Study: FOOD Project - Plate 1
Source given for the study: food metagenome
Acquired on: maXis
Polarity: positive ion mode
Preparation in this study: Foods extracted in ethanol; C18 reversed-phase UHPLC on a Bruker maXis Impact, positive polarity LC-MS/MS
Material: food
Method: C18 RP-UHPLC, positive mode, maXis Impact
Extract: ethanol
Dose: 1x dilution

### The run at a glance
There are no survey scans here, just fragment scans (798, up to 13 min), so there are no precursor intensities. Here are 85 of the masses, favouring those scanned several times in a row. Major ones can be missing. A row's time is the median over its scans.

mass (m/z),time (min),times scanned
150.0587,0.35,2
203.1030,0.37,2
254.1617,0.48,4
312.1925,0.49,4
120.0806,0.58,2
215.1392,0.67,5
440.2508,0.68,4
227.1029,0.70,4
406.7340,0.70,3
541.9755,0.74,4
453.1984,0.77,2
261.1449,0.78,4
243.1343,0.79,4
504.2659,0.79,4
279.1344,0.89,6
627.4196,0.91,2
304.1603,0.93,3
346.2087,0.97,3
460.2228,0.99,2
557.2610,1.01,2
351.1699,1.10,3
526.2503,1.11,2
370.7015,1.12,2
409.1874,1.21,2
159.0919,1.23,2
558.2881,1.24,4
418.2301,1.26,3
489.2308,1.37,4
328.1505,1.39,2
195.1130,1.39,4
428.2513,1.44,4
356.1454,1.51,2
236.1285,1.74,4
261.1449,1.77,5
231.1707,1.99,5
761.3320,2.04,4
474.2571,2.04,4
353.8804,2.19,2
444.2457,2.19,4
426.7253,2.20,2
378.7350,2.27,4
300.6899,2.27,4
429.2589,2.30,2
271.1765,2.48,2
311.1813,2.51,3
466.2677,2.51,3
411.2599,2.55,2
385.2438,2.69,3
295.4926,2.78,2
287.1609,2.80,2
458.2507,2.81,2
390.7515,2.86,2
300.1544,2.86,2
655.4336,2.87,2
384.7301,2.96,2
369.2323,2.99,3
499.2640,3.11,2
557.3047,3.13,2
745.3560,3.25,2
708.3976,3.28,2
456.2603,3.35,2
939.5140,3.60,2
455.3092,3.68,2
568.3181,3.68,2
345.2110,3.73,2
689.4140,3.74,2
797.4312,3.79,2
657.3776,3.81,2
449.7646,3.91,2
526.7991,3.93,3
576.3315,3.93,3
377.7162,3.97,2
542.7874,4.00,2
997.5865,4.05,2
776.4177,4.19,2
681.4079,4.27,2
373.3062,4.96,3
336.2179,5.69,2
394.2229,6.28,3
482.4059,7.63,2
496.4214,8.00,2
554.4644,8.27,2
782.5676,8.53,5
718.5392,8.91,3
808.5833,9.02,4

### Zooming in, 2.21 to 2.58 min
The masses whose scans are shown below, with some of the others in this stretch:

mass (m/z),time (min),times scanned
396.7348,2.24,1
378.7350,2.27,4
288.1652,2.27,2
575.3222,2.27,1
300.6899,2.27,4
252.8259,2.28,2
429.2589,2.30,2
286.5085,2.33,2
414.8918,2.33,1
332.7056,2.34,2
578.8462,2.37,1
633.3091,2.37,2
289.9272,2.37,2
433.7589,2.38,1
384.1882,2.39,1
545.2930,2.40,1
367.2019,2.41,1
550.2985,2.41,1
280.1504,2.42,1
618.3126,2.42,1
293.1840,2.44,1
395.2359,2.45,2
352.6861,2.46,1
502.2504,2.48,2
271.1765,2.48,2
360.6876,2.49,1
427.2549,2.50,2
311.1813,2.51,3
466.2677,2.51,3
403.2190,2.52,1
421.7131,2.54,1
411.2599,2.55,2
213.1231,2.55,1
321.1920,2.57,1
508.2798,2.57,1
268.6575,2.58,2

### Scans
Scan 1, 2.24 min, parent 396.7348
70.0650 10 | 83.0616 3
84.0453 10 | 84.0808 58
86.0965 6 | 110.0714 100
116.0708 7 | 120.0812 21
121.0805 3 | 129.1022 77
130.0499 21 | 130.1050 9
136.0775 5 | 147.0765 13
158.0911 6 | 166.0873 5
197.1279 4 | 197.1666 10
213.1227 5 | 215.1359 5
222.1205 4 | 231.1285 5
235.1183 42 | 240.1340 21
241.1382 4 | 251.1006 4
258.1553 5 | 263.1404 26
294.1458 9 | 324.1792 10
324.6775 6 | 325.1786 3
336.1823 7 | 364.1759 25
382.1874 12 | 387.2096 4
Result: Low-mass fragments fit 147.0765 C5H11N2O3+, 130.0499 C5H8NO3+, 129.1022 C6H13N2O+, 120.0812 C8H10N+, 116.0708 C5H10NO2+, 110.0714 C5H8N3+, 86.0965 C5H12N+, 84.0808 C5H10N+, 70.0650 C4H8N+. No formula scored well. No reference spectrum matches.

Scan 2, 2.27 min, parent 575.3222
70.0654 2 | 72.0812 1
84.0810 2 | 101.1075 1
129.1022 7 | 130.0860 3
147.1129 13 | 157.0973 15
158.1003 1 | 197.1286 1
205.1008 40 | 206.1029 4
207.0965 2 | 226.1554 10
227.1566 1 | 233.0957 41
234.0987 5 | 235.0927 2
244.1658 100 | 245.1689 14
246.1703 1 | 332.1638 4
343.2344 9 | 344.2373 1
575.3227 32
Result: Low-mass fragments fit 157.0973 C7H13N2O2+, 147.1129 C6H15N2O2+, 129.1022 C6H13N2O+. No formula scored well. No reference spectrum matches.

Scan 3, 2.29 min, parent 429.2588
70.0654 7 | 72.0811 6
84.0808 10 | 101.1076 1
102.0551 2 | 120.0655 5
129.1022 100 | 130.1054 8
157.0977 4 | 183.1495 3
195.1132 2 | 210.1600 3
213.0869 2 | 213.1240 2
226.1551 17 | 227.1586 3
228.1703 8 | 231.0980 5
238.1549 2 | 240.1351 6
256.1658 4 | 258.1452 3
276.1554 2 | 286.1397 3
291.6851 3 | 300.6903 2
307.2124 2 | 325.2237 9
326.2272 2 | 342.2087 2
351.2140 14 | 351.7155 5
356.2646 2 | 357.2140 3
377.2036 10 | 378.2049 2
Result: Low-mass fragments fit 129.1022 C6H13N2O+, 84.0808 C5H10N+, 72.0811 C4H10N+, 70.0654 C4H8N+. No formula scored well. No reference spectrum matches.

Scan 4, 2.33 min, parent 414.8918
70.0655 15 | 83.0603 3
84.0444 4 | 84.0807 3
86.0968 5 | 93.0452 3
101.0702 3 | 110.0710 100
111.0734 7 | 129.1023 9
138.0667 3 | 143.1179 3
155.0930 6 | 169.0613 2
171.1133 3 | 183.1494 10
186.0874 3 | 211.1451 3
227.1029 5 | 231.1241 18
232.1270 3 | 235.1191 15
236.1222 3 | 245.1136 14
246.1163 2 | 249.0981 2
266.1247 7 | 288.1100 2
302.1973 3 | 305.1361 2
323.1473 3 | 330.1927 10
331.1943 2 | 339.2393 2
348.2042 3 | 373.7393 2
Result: Low-mass fragments fit 155.0930 C6H11N4O+, 129.1023 C6H13N2O+, 110.0710 C5H8N3+, 70.0655 C4H8N+. No formula scored well. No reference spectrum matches.

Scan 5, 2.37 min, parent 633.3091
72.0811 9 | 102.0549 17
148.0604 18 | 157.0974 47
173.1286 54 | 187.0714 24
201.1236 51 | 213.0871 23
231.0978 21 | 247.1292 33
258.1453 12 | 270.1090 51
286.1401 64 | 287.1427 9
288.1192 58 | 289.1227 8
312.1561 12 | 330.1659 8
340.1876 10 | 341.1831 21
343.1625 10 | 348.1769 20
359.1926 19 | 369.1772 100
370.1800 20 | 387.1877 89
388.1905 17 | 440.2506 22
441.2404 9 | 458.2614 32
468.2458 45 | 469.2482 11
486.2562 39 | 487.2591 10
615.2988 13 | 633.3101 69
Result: C26H45N6O12+; most likely C26H44N6O12 as [M+H]+. No structure assigned. Confidence 1.00. Likely class: Carboxylic acids and derivatives.
Assigned peaks:
- 633.3101 C26H45N6O12+ (precursor)
- 615.2988 C26H43N6O11+
- 348.1769 C14H26N3O7+
- 341.1831 C15H25N4O5+
- 340.1876 C16H26N3O5+
- 330.1659 C14H24N3O6+
- 312.1561 C14H22N3O5+
- 288.1192 C11H18N3O6+
- 286.1401 C12H20N3O5+
- 270.1090 C11H16N3O5+
- 258.1453 C11H20N3O4+
- 247.1292 C10H19N2O5+
- 231.0978 C9H15N2O5+
- 213.0871 C9H13N2O4+
- 201.1236 C9H17N2O3+
- 187.0714 C7H11N2O4+
- 173.1286 C8H17N2O2+
- 157.0974 C7H13N2O2+
- 148.0604 C5H10NO4+
- 102.0549 C4H8NO2+
- 72.0811 C4H10N+
Chance of each structure for C26H44N6O12 [M+H]+:
- 15% CC(C)C(N)C(=O)NCC(=O)NC(CCC(=O)O)C(=O)NC(C(=O)NC(C(=O)NC(CCC(=O)O)C(=O)O)C(C)C)C(C)O (in silico)
- 85% none of these

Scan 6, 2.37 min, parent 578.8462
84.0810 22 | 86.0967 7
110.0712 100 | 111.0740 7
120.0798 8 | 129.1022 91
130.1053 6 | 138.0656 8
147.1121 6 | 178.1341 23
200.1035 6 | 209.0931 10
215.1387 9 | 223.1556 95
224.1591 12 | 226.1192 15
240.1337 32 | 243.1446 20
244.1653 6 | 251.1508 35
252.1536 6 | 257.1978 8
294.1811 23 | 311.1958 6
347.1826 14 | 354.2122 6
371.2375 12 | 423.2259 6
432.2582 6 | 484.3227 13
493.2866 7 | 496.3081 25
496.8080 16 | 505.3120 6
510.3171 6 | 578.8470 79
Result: Low-mass fragments fit 129.1022 C6H13N2O+, 110.0712 C5H8N3+, 86.0967 C5H12N+, 84.0810 C5H10N+. No formula scored well. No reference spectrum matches.

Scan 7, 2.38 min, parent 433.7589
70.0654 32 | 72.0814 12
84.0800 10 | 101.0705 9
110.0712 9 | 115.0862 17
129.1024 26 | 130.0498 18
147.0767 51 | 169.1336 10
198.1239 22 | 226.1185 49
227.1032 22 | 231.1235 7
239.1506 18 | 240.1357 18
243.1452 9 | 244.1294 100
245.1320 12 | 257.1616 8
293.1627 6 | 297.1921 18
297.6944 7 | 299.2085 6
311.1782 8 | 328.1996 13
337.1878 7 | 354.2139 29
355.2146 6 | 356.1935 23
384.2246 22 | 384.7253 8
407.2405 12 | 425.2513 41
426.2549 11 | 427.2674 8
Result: Low-mass fragments fit 169.1336 C9H17N2O+, 147.0767 C5H11N2O3+, 130.0498 C5H8NO3+, 129.1024 C6H13N2O+, 115.0862 C5H11N2O+, 110.0712 C5H8N3+, 101.0705 C4H9N2O+, 72.0814 C4H10N+, 70.0654 C4H8N+. No formula scored well. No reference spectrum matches.

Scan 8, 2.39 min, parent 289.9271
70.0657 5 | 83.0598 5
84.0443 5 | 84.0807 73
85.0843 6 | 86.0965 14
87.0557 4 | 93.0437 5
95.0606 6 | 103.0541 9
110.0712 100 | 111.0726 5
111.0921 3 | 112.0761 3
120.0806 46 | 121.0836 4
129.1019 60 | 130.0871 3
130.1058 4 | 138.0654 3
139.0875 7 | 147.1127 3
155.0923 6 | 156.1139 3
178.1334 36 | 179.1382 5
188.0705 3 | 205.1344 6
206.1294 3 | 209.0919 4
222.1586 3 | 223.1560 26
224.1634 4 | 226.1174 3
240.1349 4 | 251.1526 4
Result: Low-mass fragments fit 86.0965 C5H12N+, 84.0807 C5H10N+, 84.0443 C4H6NO+, 70.0657 C4H8N+. No formula scored well. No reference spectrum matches.

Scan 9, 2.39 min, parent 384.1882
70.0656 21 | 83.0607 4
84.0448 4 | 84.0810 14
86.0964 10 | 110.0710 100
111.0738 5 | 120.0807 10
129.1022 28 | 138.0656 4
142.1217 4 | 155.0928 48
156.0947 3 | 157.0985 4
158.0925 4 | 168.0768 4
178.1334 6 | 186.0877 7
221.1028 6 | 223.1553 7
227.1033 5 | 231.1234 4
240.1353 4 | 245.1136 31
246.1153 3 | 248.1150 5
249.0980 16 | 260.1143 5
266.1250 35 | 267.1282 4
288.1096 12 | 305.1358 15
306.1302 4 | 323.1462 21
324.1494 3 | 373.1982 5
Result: Low-mass fragments fit 155.0928 C6H11N4O+, 129.1022 C6H13N2O+, 120.0807 C8H10N+, 110.0710 C5H8N3+, 86.0964 C5H12N+, 84.0810 C5H10N+, 70.0656 C4H8N+. Ranked ion formulas (unconfirmed): C16H26N5O6+, score 0.16. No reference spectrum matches.

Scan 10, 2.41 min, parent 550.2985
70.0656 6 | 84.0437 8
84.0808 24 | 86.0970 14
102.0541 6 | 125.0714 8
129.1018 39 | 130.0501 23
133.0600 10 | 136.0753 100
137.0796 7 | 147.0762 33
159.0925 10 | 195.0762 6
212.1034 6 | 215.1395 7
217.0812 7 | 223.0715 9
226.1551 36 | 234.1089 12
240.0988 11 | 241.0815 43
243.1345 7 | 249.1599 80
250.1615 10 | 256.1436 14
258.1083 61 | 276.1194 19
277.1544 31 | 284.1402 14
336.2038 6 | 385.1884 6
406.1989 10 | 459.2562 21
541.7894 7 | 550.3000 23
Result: Low-mass fragments fit 147.0762 C5H11N2O3+, 130.0501 C5H8NO3+, 125.0714 C6H9N2O+, 86.0970 C5H12N+, 84.0808 C5H10N+, 70.0656 C4H8N+. No formula scored well. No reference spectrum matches.

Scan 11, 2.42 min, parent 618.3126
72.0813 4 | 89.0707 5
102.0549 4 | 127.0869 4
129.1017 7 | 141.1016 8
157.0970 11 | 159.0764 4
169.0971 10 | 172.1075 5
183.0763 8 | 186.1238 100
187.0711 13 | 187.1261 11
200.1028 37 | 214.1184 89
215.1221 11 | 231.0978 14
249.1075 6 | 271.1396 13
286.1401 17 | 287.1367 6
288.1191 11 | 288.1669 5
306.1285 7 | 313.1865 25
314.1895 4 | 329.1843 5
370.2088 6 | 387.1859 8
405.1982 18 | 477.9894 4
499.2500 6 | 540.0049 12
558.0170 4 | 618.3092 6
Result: Low-mass fragments fit 172.1075 C7H14N3O2+, 169.0971 C8H13N2O2+, 157.0970 C7H13N2O2+. No formula scored well. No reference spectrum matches.

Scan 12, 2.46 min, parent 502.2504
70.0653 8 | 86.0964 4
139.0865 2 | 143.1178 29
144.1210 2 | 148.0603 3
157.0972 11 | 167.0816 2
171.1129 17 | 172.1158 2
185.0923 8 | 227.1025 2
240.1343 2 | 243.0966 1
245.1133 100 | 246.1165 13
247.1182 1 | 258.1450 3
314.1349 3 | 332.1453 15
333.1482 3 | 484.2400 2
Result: C21H36N5O9+; most likely C21H35N5O9 as [M+H]+. No structure assigned. Confidence 1.00. Likely class: Polypeptides.
Assigned peaks:
- 332.1453 C13H22N3O7+
- 245.1133 C10H17N2O5+
- 185.0923 C8H13N2O3+
- 171.1129 C8H15N2O2+
- 157.0972 C7H13N2O2+
- 143.1178 C7H15N2O+
- 70.0653 C4H8N+

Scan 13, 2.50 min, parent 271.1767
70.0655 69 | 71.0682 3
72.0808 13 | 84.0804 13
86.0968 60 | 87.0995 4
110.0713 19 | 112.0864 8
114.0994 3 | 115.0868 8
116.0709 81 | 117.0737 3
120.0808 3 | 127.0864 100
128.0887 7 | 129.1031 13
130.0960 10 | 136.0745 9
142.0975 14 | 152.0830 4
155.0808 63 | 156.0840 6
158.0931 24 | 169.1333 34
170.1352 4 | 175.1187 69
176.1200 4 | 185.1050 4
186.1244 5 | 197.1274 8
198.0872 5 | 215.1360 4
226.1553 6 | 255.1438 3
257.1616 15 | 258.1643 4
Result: Best ion formula, uncertain: C12H23N4O3+. Confidence 0.54.
Assigned peaks:
- 257.1616 C11H21N4O3+
- 226.1553 C11H20N3O2+
- 198.0872 C8H12N3O3+
- 186.1244 C8H16N3O2+
- 175.1187 C6H15N4O2+
- 169.1333 C9H17N2O+
- 158.0931 C6H12N3O2+
- 155.0808 C7H11N2O2+
- 142.0975 C6H12N3O+
- 129.1031 C6H13N2O+
- 127.0864 C6H11N2O+
- 116.0709 C5H10NO2+
- 115.0868 C5H11N2O+
- 112.0864 C5H10N3+
- 110.0713 C5H8N3+
- 86.0968 C5H12N+
- 84.0804 C5H10N+
- 72.0808 C4H10N+
- 70.0655 C4H8N+
Chance of each structure for C12H22N4O3 [M+H]+:
- 13% CC(C)C(NC(=O)C1CCCN1C(=O)CN)C(N)=O (in silico)
- 87% none of these

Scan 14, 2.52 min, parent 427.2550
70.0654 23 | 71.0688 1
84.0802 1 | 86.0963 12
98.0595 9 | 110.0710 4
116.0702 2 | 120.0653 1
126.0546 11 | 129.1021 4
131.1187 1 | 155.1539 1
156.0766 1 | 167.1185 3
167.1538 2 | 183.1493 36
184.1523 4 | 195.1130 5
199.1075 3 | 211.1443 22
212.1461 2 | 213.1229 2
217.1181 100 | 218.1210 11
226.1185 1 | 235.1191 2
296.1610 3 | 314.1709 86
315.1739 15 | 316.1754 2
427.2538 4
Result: C20H35N4O6+; most likely C20H34N4O6 as [M+H]+. No structure assigned. Confidence 0.97.
Assigned peaks:
- 427.2538 C20H35N4O6+ (precursor)
- 314.1709 C14H24N3O5+
- 217.1181 C9H17N2O4+
- 211.1443 C11H19N2O2+
- 195.1130 C10H15N2O2+
- 183.1493 C10H19N2O+
- 129.1021 C6H13N2O+
- 126.0546 C6H8NO2+
- 98.0595 C5H8NO+
- 86.0963 C5H12N+
- 70.0654 C4H8N+
Chance of each structure for C20H34N4O6 [M+H]+:
- 12% CC(C)CC(N)C(=O)N1CCCC1C(=O)N1CCCC1C(=O)NC(C(=O)O)C(C)O (in silico)
- 8% CCC(C)C(N)C(=O)N1CCCC1C(=O)N1CCCC1C(=O)NC(C(=O)O)C(C)O (in silico)
- 80% none of these

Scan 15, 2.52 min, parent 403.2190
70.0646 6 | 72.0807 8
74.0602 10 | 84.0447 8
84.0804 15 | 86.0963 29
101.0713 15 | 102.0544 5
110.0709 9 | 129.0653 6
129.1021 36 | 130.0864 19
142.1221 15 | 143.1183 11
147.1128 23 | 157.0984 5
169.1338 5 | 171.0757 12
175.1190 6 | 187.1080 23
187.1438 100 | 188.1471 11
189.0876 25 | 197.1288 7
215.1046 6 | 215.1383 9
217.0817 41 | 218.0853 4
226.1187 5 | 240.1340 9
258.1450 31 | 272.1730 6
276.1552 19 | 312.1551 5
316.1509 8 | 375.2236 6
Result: Low-mass fragments fit 169.1338 C9H17N2O+, 147.1128 C6H15N2O2+, 143.1183 C7H15N2O+, 130.0864 C6H12NO2+, 129.1021 C6H13N2O+, 129.0653 C5H9N2O2+, 110.0709 C5H8N3+, 102.0544 C4H8NO2+, 101.0713 C4H9N2O+, 86.0963 C5H12N+, 84.0804 C5H10N+, 84.0447 C4H6NO+, 74.0602 C3H8NO+, 72.0807 C4H10N+, 70.0646 C4H8N+. No formula scored well. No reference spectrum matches.

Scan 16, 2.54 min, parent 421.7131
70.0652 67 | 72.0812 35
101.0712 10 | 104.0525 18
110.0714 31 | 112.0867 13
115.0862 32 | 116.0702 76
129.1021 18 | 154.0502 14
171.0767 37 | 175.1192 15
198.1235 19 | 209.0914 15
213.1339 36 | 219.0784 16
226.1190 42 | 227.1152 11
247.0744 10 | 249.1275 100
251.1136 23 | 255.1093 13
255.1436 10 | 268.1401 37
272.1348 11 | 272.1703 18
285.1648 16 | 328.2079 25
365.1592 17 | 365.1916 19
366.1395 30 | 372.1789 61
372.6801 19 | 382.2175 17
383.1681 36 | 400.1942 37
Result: Low-mass fragments fit 171.0767 C7H11N2O3+, 154.0502 C7H8NO3+, 129.1021 C6H13N2O+, 116.0702 C5H10NO2+, 115.0862 C5H11N2O+, 112.0867 C5H10N3+, 110.0714 C5H8N3+, 101.0712 C4H9N2O+, 72.0812 C4H10N+, 70.0652 C4H8N+. No formula scored well. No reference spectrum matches.

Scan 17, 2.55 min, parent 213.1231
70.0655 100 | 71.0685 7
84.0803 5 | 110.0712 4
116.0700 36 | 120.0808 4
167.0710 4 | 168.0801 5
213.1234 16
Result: Tentatively Pro-Pro, O=C(O)C1CCCN1C(=O)C1CCCN1 or a related isomer (C10H16N2O3, [M+H]+). Confidence 0.51.
Assigned peaks:
- 213.1234 C10H17N2O3+ (precursor)
- 120.0808 C8H10N+
- 116.0700 C5H10NO2+
- 84.0803 C5H10N+
- 70.0655 C4H8N+
Chance of each structure for C10H16N2O3 [M+H]+:
- 43% Pro-Pro, O=C(O)C1CCCN1C(=O)C1CCCN1
- 57% none of these

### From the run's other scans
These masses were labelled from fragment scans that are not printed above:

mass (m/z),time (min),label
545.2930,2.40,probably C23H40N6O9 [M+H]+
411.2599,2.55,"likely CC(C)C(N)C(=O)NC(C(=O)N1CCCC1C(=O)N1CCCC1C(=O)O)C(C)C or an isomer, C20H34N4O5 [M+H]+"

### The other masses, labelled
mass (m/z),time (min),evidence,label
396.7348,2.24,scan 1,not assigned
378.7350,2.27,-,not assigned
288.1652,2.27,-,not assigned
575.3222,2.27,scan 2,not assigned
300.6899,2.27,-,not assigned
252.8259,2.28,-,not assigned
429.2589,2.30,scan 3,not assigned
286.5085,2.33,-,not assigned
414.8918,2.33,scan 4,not assigned
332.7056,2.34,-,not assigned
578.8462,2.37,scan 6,not assigned
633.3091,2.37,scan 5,probably C26H44N6O12 [M+H]+
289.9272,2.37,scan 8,not assigned
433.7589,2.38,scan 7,not assigned
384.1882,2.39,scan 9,not assigned
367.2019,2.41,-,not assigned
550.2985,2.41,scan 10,not assigned
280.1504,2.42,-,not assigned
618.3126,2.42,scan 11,not assigned
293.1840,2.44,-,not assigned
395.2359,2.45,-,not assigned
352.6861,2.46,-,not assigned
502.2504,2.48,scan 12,probably C21H35N5O9 [M+H]+
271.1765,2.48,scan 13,tentatively C12H23N4O3+
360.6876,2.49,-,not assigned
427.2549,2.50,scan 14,probably C20H34N4O6 [M+H]+
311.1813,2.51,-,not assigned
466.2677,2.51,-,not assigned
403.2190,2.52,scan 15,not assigned
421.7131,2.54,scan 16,not assigned
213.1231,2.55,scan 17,"tentatively Pro-Pro or an isomer, C10H16N2O3 [M+H]+"
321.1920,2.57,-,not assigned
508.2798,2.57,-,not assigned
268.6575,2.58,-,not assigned